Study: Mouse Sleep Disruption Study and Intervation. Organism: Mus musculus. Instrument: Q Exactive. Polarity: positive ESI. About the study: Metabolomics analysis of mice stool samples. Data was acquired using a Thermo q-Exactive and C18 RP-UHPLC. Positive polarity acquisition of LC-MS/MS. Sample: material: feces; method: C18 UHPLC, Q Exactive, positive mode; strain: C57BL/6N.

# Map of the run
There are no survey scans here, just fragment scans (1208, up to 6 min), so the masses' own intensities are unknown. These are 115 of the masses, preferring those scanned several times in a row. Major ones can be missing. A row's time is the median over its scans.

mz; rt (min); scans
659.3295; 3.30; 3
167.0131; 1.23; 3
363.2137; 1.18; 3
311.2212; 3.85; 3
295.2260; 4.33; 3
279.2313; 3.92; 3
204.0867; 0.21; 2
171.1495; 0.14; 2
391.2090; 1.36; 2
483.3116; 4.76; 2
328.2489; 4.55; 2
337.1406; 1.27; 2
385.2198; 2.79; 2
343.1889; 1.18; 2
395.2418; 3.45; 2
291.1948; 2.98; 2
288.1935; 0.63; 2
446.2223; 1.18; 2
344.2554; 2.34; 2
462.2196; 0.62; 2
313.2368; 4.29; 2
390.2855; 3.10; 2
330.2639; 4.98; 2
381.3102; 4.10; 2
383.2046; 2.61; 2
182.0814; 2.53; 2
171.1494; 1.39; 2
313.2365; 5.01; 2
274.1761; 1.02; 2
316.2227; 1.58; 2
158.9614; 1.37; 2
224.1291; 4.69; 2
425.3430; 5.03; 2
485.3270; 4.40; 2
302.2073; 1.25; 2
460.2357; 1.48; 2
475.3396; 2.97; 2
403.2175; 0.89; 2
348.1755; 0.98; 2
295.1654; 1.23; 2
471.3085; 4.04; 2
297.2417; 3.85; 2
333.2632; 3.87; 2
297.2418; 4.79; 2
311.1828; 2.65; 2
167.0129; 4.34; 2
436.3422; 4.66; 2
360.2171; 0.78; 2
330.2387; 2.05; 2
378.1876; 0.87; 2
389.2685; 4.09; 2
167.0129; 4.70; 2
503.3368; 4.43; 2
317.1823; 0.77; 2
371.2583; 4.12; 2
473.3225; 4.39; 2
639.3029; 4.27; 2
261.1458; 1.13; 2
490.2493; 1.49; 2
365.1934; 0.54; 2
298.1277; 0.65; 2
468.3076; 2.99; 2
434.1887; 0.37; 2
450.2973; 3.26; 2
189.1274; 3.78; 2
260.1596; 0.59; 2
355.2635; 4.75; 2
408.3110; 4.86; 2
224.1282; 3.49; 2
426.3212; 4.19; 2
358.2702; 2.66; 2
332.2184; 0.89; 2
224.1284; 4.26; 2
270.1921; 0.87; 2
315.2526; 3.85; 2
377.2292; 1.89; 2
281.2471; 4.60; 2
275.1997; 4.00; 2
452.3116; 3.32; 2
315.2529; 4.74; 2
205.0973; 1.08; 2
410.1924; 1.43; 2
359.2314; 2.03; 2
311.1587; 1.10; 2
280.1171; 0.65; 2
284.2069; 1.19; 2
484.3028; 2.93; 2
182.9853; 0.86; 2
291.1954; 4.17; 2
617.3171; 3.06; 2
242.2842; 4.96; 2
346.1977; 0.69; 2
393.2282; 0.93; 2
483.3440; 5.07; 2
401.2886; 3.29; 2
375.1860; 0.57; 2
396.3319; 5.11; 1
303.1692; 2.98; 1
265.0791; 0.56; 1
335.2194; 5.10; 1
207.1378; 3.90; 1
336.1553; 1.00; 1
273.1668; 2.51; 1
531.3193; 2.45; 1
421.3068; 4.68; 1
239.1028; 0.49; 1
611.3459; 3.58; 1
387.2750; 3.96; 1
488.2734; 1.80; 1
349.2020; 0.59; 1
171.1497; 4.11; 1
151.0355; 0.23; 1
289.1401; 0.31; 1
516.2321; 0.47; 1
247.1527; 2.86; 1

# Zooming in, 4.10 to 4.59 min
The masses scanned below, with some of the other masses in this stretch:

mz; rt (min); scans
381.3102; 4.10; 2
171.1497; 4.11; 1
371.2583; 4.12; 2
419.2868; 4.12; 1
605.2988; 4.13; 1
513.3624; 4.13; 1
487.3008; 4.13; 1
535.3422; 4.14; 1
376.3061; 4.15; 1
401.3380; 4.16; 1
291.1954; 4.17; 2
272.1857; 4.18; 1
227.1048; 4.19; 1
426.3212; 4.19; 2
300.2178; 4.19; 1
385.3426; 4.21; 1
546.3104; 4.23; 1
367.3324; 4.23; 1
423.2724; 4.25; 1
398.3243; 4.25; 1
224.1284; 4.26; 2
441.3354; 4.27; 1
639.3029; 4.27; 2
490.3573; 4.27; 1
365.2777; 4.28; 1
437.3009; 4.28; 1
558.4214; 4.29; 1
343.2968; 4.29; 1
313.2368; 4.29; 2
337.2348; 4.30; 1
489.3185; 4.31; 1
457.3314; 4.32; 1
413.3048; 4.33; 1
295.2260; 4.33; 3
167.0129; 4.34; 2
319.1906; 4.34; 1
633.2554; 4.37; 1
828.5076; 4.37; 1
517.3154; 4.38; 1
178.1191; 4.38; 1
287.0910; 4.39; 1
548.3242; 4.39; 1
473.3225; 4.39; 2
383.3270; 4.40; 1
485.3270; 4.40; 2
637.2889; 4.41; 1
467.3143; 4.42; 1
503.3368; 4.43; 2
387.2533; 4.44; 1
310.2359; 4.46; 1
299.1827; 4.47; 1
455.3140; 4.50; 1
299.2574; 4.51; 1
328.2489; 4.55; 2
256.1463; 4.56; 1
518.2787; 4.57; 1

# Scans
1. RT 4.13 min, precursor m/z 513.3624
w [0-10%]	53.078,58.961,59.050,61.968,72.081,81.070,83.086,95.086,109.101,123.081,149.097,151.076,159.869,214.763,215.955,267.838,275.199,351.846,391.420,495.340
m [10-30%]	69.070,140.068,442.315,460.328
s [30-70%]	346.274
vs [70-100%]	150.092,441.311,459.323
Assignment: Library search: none. No formula scored well. Fragments with one fitting formula: 150.092 C9H12NO+, 149.097 C10H13O+, 109.101 C8H13+, 95.086 C7H11+, 83.086 C6H11+, 72.081 C4H10N+, 69.070 C5H9+.

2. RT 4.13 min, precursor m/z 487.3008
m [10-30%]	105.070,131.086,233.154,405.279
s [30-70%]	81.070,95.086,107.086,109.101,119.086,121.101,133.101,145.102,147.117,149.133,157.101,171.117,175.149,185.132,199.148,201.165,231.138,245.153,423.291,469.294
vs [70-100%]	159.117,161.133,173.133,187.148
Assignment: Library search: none. Formula candidates: C24H43N2O8+, score 0.68. The first would be C24H42N2O8 as [M+H]+. Under C24H43N2O8+: peaks explained: 469.294 C24H41N2O7+, 245.153 C16H21O2+, 233.154 C15H21O2+, 231.138 C15H19O2+, 201.165 C15H21+, 199.148 C15H19+, 187.148 C14H19+, 185.132 C14H17+, 175.149 C13H19+, 173.133 C13H17+, 171.117 C13H15+, 161.133 C12H17+, 159.117 C12H15+, 157.101 C12H13+, 149.133 C11H17+, 147.117 C11H15+, 145.102 C11H13+, 133.101 C10H13+, 131.086 C10H11+, 121.101 C9H13+, 119.086 C9H11+, 109.101 C8H13+, 107.086 C8H11+, 105.070 C8H9+, 95.086 C7H11+, 81.070 C6H9+.

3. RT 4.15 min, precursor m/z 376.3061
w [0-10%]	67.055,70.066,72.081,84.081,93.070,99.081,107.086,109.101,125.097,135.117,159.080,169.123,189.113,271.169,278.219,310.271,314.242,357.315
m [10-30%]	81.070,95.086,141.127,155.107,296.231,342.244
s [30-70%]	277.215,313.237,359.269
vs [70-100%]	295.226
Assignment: Ion C20H42NO5+, likely [M+NH4]+ of C20H38O5; structure open. Class: Fatty Acyls.
Peak assignments:
- 313.237: C18H33O4+
- 295.226: C18H31O3+
- 277.215: C18H29O2+
- 189.113: C9H17O4+
- 169.123: C10H17O2+
- 159.080: C11H11O+
- 155.107: C9H15O2+
- 141.127: C9H17O+
- 135.117: C10H15+
- 125.097: C8H13O+
- 109.101: C8H13+
- 107.086: C8H11+
- 99.081: C6H11O+
- 95.086: C7H11+
- 93.070: C7H9+
- 81.070: C6H9+
- 67.055: C5H7+

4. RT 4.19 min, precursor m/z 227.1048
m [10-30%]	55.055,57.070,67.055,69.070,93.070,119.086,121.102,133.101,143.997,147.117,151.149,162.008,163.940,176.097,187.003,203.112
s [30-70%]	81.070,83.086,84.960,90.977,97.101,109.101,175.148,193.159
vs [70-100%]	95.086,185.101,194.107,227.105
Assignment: Best ion formula, uncertain: C13H16NaO2+. Another ion of the same compound would help confirm this.

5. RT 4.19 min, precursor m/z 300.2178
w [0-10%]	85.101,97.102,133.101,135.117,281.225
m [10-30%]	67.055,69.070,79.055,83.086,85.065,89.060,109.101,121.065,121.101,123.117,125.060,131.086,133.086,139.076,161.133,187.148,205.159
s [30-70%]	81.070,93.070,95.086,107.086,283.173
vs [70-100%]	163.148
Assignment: Ion C16H30NO4+, likely [M+NH4]+ of C16H26O4; structure open.
Peak assignments:
- 205.159: C14H21O+
- 187.148: C14H19+
- 163.148: C12H19+
- 161.133: C12H17+
- 139.076: C8H11O2+
- 135.117: C10H15+
- 133.101: C10H13+
- 131.086: C10H11+
- 125.060: C7H9O2+
- 123.117: C9H15+
- 121.101: C9H13+
- 121.065: C8H9O+
- 109.101: C8H13+
- 107.086: C8H11+
- 97.102: C7H13+
- 95.086: C7H11+
- 93.070: C7H9+
- 85.101: C6H13+
- 85.065: C5H9O+
- 83.086: C6H11+
- 81.070: C6H9+
- 79.055: C6H7+
- 69.070: C5H9+
- 67.055: C5H7+

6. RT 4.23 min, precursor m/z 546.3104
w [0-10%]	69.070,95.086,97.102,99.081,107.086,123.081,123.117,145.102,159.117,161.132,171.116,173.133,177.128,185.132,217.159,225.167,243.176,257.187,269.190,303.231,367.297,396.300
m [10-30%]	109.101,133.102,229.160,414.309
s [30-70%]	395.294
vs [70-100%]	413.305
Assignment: Best ion formula, uncertain: C27H48NO8S+.

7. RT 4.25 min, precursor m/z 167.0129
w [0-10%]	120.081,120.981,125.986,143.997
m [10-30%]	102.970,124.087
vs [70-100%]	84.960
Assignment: Probably not a sample metabolite as such: calcium adduct ion, CaC5H7N2O2+.

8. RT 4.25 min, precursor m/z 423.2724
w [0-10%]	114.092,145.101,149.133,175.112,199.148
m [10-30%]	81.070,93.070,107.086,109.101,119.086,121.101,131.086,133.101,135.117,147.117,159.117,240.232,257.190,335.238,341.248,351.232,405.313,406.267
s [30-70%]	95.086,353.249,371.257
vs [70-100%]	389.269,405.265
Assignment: Ion C24H39O6+, likely [M+H]+ of C24H38O6; structure open. This scan alone may not settle the call.
Peak assignments:
- 405.265: C24H37O5+ (loss of H2O)
- 351.232: C24H31O2+
- 341.248: C23H33O2+
- 257.190: C18H25O+
- 199.148: C15H19+
- 175.112: C12H15O+
- 159.117: C12H15+
- 149.133: C11H17+
- 147.117: C11H15+
- 145.101: C11H13+
- 135.117: C10H15+
- 133.101: C10H13+
- 131.086: C10H11+
- 121.101: C9H13+
- 119.086: C9H11+
- 109.101: C8H13+
- 107.086: C8H11+
- 95.086: C7H11+
- 93.070: C7H9+
- 81.070: C6H9+

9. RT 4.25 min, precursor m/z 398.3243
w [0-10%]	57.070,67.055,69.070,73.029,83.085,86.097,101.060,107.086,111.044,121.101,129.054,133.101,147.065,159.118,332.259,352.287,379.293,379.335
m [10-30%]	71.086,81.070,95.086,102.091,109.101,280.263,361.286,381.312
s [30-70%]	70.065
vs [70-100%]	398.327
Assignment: Best ion formula, uncertain: C23H44NO4+. This scan alone may not settle the call.
Peak assignments:
- 398.327: C23H44NO4+ precursor
- 332.259: C21H34NO2+
- 280.263: C18H34NO+
- 147.065: C6H11O4+
- 133.101: C10H13+
- 129.054: C6H9O3+
- 121.101: C9H13+
- 111.044: C6H7O2+
- 109.101: C8H13+
- 107.086: C8H11+
- 102.091: C5H12NO+
- 101.060: C5H9O2+
- 95.086: C7H11+
- 86.097: C5H12N+
- 83.085: C6H11+
- 81.070: C6H9+
- 73.029: C3H5O2+
- 71.086: C5H11+
- 70.065: C4H8N+
- 69.070: C5H9+
- 67.055: C5H7+
- 57.070: C4H9+

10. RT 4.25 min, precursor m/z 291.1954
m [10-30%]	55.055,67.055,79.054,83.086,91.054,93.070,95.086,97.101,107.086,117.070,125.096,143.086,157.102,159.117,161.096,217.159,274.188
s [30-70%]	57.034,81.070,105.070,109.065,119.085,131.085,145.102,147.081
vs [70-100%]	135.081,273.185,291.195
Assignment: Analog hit: FA 18:2;O3 | [M+H-2H2O]+ | delta -2.0157 | -H2. That gives C18H27O3+. Treat the relationship as a lead only.
Peak assignments:
- 291.195: C18H27O3+ precursor
- 273.185: C18H25O2+ (loss of H2O)
- 161.096: C11H13O+
- 159.117: C12H15+
- 157.102: C12H13+
- 147.081: C10H11O+
- 145.102: C11H13+
- 143.086: C11H11+
- 135.081: C9H11O+
- 131.085: C10H11+
- 125.096: C8H13O+
- 119.085: C9H11+
- 117.070: C9H9+
- 109.065: C7H9O+
- 107.086: C8H11+
- 105.070: C8H9+
- 97.101: C7H13+
- 95.086: C7H11+
- 93.070: C7H9+
- 91.054: C7H7+
- 83.086: C6H11+
- 81.070: C6H9+
- 79.054: C6H7+
- 67.055: C5H7+
- 55.055: C4H7+

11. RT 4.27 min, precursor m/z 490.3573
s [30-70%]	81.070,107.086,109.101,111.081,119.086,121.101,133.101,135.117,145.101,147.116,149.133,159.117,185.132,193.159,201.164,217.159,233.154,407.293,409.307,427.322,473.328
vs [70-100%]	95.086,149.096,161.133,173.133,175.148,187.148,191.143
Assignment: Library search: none. Formula candidates: C26H52NO5S+, score 0.35. Fragments with one fitting formula: 173.133 C13H17+, 161.133 C12H17+, 159.117 C12H15+, 149.133 C11H17+, 149.096 C10H13O+, 147.116 C11H15+, 145.101 C11H13+, 135.117 C10H15+, 133.101 C10H13+, 121.101 C9H13+, 119.086 C9H11+, 111.081 C7H11O+, 109.101 C8H13+, 107.086 C8H11+, 95.086 C7H11+, 81.070 C6H9+.

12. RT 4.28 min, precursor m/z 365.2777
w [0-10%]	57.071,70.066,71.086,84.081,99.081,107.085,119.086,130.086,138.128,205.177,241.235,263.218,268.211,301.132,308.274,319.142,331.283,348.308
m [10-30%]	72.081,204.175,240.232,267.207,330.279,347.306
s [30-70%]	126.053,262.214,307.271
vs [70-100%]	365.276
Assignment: [M+Na]+ of C19H38N2O3; a weak lead is Lauramidopropyl betaine, CCCCCCCCCCCC(=O)NCCC[N+](C)(C)CC(=O)[O-] or something close to it. Another ion of the same compound would help confirm this.
Peak assignments:
- 365.276: C19H38N2NaO3+ precursor
- 307.271: C17H36N2NaO+ (loss of C2H2O2)
- 267.207: C15H27N2O2+
- 262.214: C15H29NNaO+
- 240.232: C15H30NO+
- 138.128: C9H16N+
- 126.053: C4H9NNaO2+
- 99.081: C6H11O+
- 84.081: C5H10N+
- 72.081: C4H10N+
- 71.086: C5H11+
- 70.066: C4H8N+
- 57.071: C4H9+

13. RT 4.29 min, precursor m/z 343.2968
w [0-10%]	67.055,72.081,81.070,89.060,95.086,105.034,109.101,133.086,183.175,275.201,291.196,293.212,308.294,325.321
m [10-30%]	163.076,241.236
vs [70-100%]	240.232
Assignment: Comes out with scan 12, and the two masses fit one molecule, C19H38N2O3, as [M+Na]+ there and [M+H]+ here. From this scan alone: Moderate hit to Lauramidopropyl betaine, CCCCCCCCCCCC(=O)NCCC[N+](C)(C)CC(=O)O; C19H39N2O3 as [M]+. The formula is firmer than the structure. The spectrum does not place double bonds or branches. Compound class: Organic acids and derivatives > Carboxylic acids and derivatives.
Peak assignments:
- 240.232: C15H30NO+
- 109.101: C8H13+
- 95.086: C7H11+
- 67.055: C5H7+

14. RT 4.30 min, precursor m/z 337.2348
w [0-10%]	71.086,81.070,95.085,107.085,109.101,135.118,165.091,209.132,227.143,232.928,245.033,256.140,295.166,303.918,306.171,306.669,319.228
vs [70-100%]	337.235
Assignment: Ion formula C18H34NaO4+; adduct and structure open. This scan alone may not settle the call.

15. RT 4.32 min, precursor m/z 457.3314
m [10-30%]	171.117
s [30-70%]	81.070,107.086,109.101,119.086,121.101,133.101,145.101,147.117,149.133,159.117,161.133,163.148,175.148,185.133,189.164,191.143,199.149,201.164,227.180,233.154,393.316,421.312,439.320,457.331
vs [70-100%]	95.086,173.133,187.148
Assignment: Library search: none. No formula scored well. Precursor loses H2O to 439.320, 2 H2O to 421.312, CH2O2 + H2O to 393.316. Fragments with one fitting formula: 173.133 C13H17+, 171.117 C13H15+, 163.148 C12H19+, 161.133 C12H17+, 159.117 C12H15+, 149.133 C11H17+, 147.117 C11H15+, 145.101 C11H13+, 133.101 C10H13+, 121.101 C9H13+, 119.086 C9H11+, 109.101 C8H13+, 107.086 C8H11+, 95.086 C7H11+, 81.070 C6H9+.

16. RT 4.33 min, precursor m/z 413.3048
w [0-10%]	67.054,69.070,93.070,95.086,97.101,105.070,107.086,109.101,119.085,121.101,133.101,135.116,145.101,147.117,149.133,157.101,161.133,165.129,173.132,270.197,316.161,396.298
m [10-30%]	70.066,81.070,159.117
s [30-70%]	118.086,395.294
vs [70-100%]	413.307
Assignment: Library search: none. No formula scored well. Precursor loses H2O to 395.294. Fragments with one fitting formula: 173.132 C13H17+, 161.133 C12H17+, 159.117 C12H15+, 157.101 C12H13+, 149.133 C11H17+, 147.117 C11H15+, 145.101 C11H13+, 135.116 C10H15+, 133.101 C10H13+, 121.101 C9H13+, 119.085 C9H11+, 118.086 C5H12NO2+, 109.101 C8H13+, 107.086 C8H11+, 105.070 C8H9+, 97.101 C7H13+, 95.086 C7H11+, 93.070 C7H9+, 81.070 C6H9+, 70.066 C4H8N+, 69.070 C5H9+, 67.054 C5H7+. Often a marker: 70.066 (proline immonium); isomers are possible.

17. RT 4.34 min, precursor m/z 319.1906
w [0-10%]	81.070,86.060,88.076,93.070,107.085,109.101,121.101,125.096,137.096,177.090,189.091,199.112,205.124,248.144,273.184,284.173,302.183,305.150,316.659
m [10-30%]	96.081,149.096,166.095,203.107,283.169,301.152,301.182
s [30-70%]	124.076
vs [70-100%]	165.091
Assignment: Ion C19H27O4+, likely [M+H]+ of C19H26O4; structure open.
Peak assignments:
- 283.169: C19H23O2+ (loss of 2 H2O)
- 273.184: C18H25O2+ (loss of CH2O2)
- 203.107: C13H15O2+
- 189.091: C12H13O2+
- 177.090: C11H13O2+
- 165.091: C10H13O2+
- 149.096: C10H13O+
- 109.101: C8H13+
Ranked candidates for C19H26O4 [M+H]+:
- Cc1c(C)c2c(c(C)c1O)C=CC(C)(CCCC(C)C(=O)O)O2 (in silico): 0.11
- none of these: 0.89

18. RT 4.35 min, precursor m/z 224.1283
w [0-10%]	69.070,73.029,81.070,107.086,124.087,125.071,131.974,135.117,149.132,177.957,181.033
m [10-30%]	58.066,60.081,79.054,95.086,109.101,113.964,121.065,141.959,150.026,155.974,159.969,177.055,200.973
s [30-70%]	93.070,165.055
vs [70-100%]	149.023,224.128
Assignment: Best ion formula, uncertain: C12H18NO3+. This scan alone may not settle the call.

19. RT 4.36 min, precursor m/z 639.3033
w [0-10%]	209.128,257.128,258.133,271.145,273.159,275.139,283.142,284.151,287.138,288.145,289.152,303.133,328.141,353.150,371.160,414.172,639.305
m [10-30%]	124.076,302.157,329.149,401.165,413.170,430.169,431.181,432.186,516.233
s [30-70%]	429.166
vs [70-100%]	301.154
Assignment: Best ion formula, uncertain: C28H48NO15+. What was isolated is the M+1 isotope of that ion.

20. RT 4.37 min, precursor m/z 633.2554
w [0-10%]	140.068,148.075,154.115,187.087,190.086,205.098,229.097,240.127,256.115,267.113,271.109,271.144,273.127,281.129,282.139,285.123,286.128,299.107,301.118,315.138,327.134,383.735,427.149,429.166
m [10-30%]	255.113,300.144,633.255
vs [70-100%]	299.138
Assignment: Best ion formula, uncertain: C33H37N4O9+.
Peak assignments:
- 633.255: C33H37N4O9+ precursor
- 429.166: C22H25N2O7+
- 299.138: C17H19N2O3+
- 299.107: C21H15O2+
- 285.123: C16H17N2O3+
- 255.113: C15H15N2O2+
- 205.098: C11H13N2O2+
- 190.086: C11H12NO2+
- 187.087: C11H11N2O+

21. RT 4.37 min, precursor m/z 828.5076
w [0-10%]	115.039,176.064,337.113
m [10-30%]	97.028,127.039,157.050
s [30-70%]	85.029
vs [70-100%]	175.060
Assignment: Ion C43H74NO14+, likely [M+NH4]+ of C43H70O14; structure open.
Peak assignments:
- 175.060: C7H11O5+
- 157.050: C7H9O4+
- 127.039: C6H7O3+
- 115.039: C5H7O3+
- 97.028: C5H5O2+
- 85.029: C4H5O2+

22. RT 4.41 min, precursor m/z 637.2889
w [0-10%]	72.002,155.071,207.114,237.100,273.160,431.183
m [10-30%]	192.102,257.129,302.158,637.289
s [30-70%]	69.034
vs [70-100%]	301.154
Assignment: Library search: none. No formula scored well. Fragments with one fitting formula: 155.071 C8H11O3+, 69.034 C4H5O+.

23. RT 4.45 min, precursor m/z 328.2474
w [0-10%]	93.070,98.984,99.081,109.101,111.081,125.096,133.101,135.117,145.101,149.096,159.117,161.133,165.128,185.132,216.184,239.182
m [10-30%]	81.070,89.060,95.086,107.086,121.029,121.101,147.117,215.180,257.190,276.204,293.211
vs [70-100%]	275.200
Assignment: Ion C18H34NO4+, likely [M+NH4]+ of C18H30O4; structure open.
Peak assignments:
- 293.211: C18H29O3+ (loss of H2O + NH3)
- 275.200: C18H27O2+ (loss of 2 H2O + NH3)
- 257.190: C18H25O+
- 215.180: C16H23+
- 165.128: C11H17O+
- 161.133: C12H17+
- 159.117: C12H15+
- 149.096: C10H13O+
- 147.117: C11H15+
- 145.101: C11H13+
- 135.117: C10H15+
- 133.101: C10H13+
- 125.096: C8H13O+
- 121.101: C9H13+
- 121.029: C7H5O2+
- 111.081: C7H11O+
- 109.101: C8H13+
- 107.086: C8H11+
- 99.081: C6H11O+
- 95.086: C7H11+
- 93.070: C7H9+
- 81.070: C6H9+

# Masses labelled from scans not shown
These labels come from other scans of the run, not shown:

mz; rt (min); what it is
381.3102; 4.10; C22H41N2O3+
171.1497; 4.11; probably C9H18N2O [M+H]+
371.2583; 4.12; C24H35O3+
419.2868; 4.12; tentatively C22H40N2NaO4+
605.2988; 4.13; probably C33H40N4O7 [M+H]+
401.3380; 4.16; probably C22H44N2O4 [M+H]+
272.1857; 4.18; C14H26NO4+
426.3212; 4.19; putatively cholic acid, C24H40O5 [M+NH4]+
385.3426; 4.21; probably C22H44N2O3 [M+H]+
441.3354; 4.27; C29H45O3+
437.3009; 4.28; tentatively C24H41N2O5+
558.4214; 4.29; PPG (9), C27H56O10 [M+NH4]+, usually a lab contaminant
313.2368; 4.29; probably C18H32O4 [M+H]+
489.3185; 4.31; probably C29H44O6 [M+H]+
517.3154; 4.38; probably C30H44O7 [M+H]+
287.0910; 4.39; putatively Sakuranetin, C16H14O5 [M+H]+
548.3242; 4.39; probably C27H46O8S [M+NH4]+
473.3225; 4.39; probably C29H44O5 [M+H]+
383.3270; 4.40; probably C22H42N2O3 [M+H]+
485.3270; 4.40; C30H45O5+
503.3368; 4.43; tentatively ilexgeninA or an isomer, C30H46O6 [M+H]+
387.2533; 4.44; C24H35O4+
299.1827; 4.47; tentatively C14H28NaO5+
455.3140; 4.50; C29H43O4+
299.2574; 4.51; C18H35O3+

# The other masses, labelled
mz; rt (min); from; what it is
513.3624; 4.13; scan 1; not assigned
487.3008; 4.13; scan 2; not assigned
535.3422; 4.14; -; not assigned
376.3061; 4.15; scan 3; probably C20H38O5 [M+NH4]+
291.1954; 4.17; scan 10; C18H27O3+
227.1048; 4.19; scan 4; tentatively C13H16NaO2+
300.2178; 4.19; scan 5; probably C16H26O4 [M+NH4]+
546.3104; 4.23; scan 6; tentatively C27H48NO8S+
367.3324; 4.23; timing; probably [M+H-H2O]+ of the molecule that gives 385.3426 (C22H44N2O3)
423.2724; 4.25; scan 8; probably C24H38O6 [M+H]+
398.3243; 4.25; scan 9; tentatively C23H44NO4+
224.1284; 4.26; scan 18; tentatively C12H18NO3+
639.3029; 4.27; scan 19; perhaps an isotope peak of C28H48NO15+
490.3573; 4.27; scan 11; not assigned
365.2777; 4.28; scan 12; tentatively Lauramidopropyl betaine or an isomer, C19H38N2O3 [M+Na]+, usually a lab contaminant
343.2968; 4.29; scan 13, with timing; tentatively Lauramidopropyl betaine or an isomer, C19H39N2O3 [M]+, usually a lab contaminant, though it may just be [M+H]+ of the molecule that gives 365.2777 (tentatively Lauramidopropyl betaine or an isomer), usually a lab contaminant
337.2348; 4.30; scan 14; probably C18H34NaO4+
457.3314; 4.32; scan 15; not assigned
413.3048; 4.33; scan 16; not assigned
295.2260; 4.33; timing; probably [M+H-H2O]+ of the molecule that gives 313.2368 (C18H32O4)
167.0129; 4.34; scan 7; probably a calcium adduct ion
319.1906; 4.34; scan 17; probably C19H26O4 [M+H]+
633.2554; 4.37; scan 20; tentatively C33H37N4O9+
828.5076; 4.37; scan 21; probably C43H70O14 [M+NH4]+
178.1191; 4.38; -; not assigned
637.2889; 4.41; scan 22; not assigned
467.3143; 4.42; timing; probably [M+H-2H2O]+ of the molecule that gives 503.3368 (tentatively ilexgeninA or an isomer)
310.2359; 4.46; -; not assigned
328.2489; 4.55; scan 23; probably C18H30O4 [M+NH4]+
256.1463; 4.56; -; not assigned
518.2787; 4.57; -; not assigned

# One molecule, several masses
- At 4.21 min, 2 masses probably come from one molecule, C22H44N2O3: 385.3426 [M+H]+ and 367.3324 [M+H-H2O]+.
- At 4.29 min, 2 masses probably come from one molecule, C18H32O4: 313.2368 [M+H]+ and 295.2260 [M+H-H2O]+.
- At 4.43 min, 2 masses probably come from one molecule, tentatively ilexgeninA or an isomer (C30H46O6): 503.3368 [M+H]+ and 467.3143 [M+H-2H2O]+.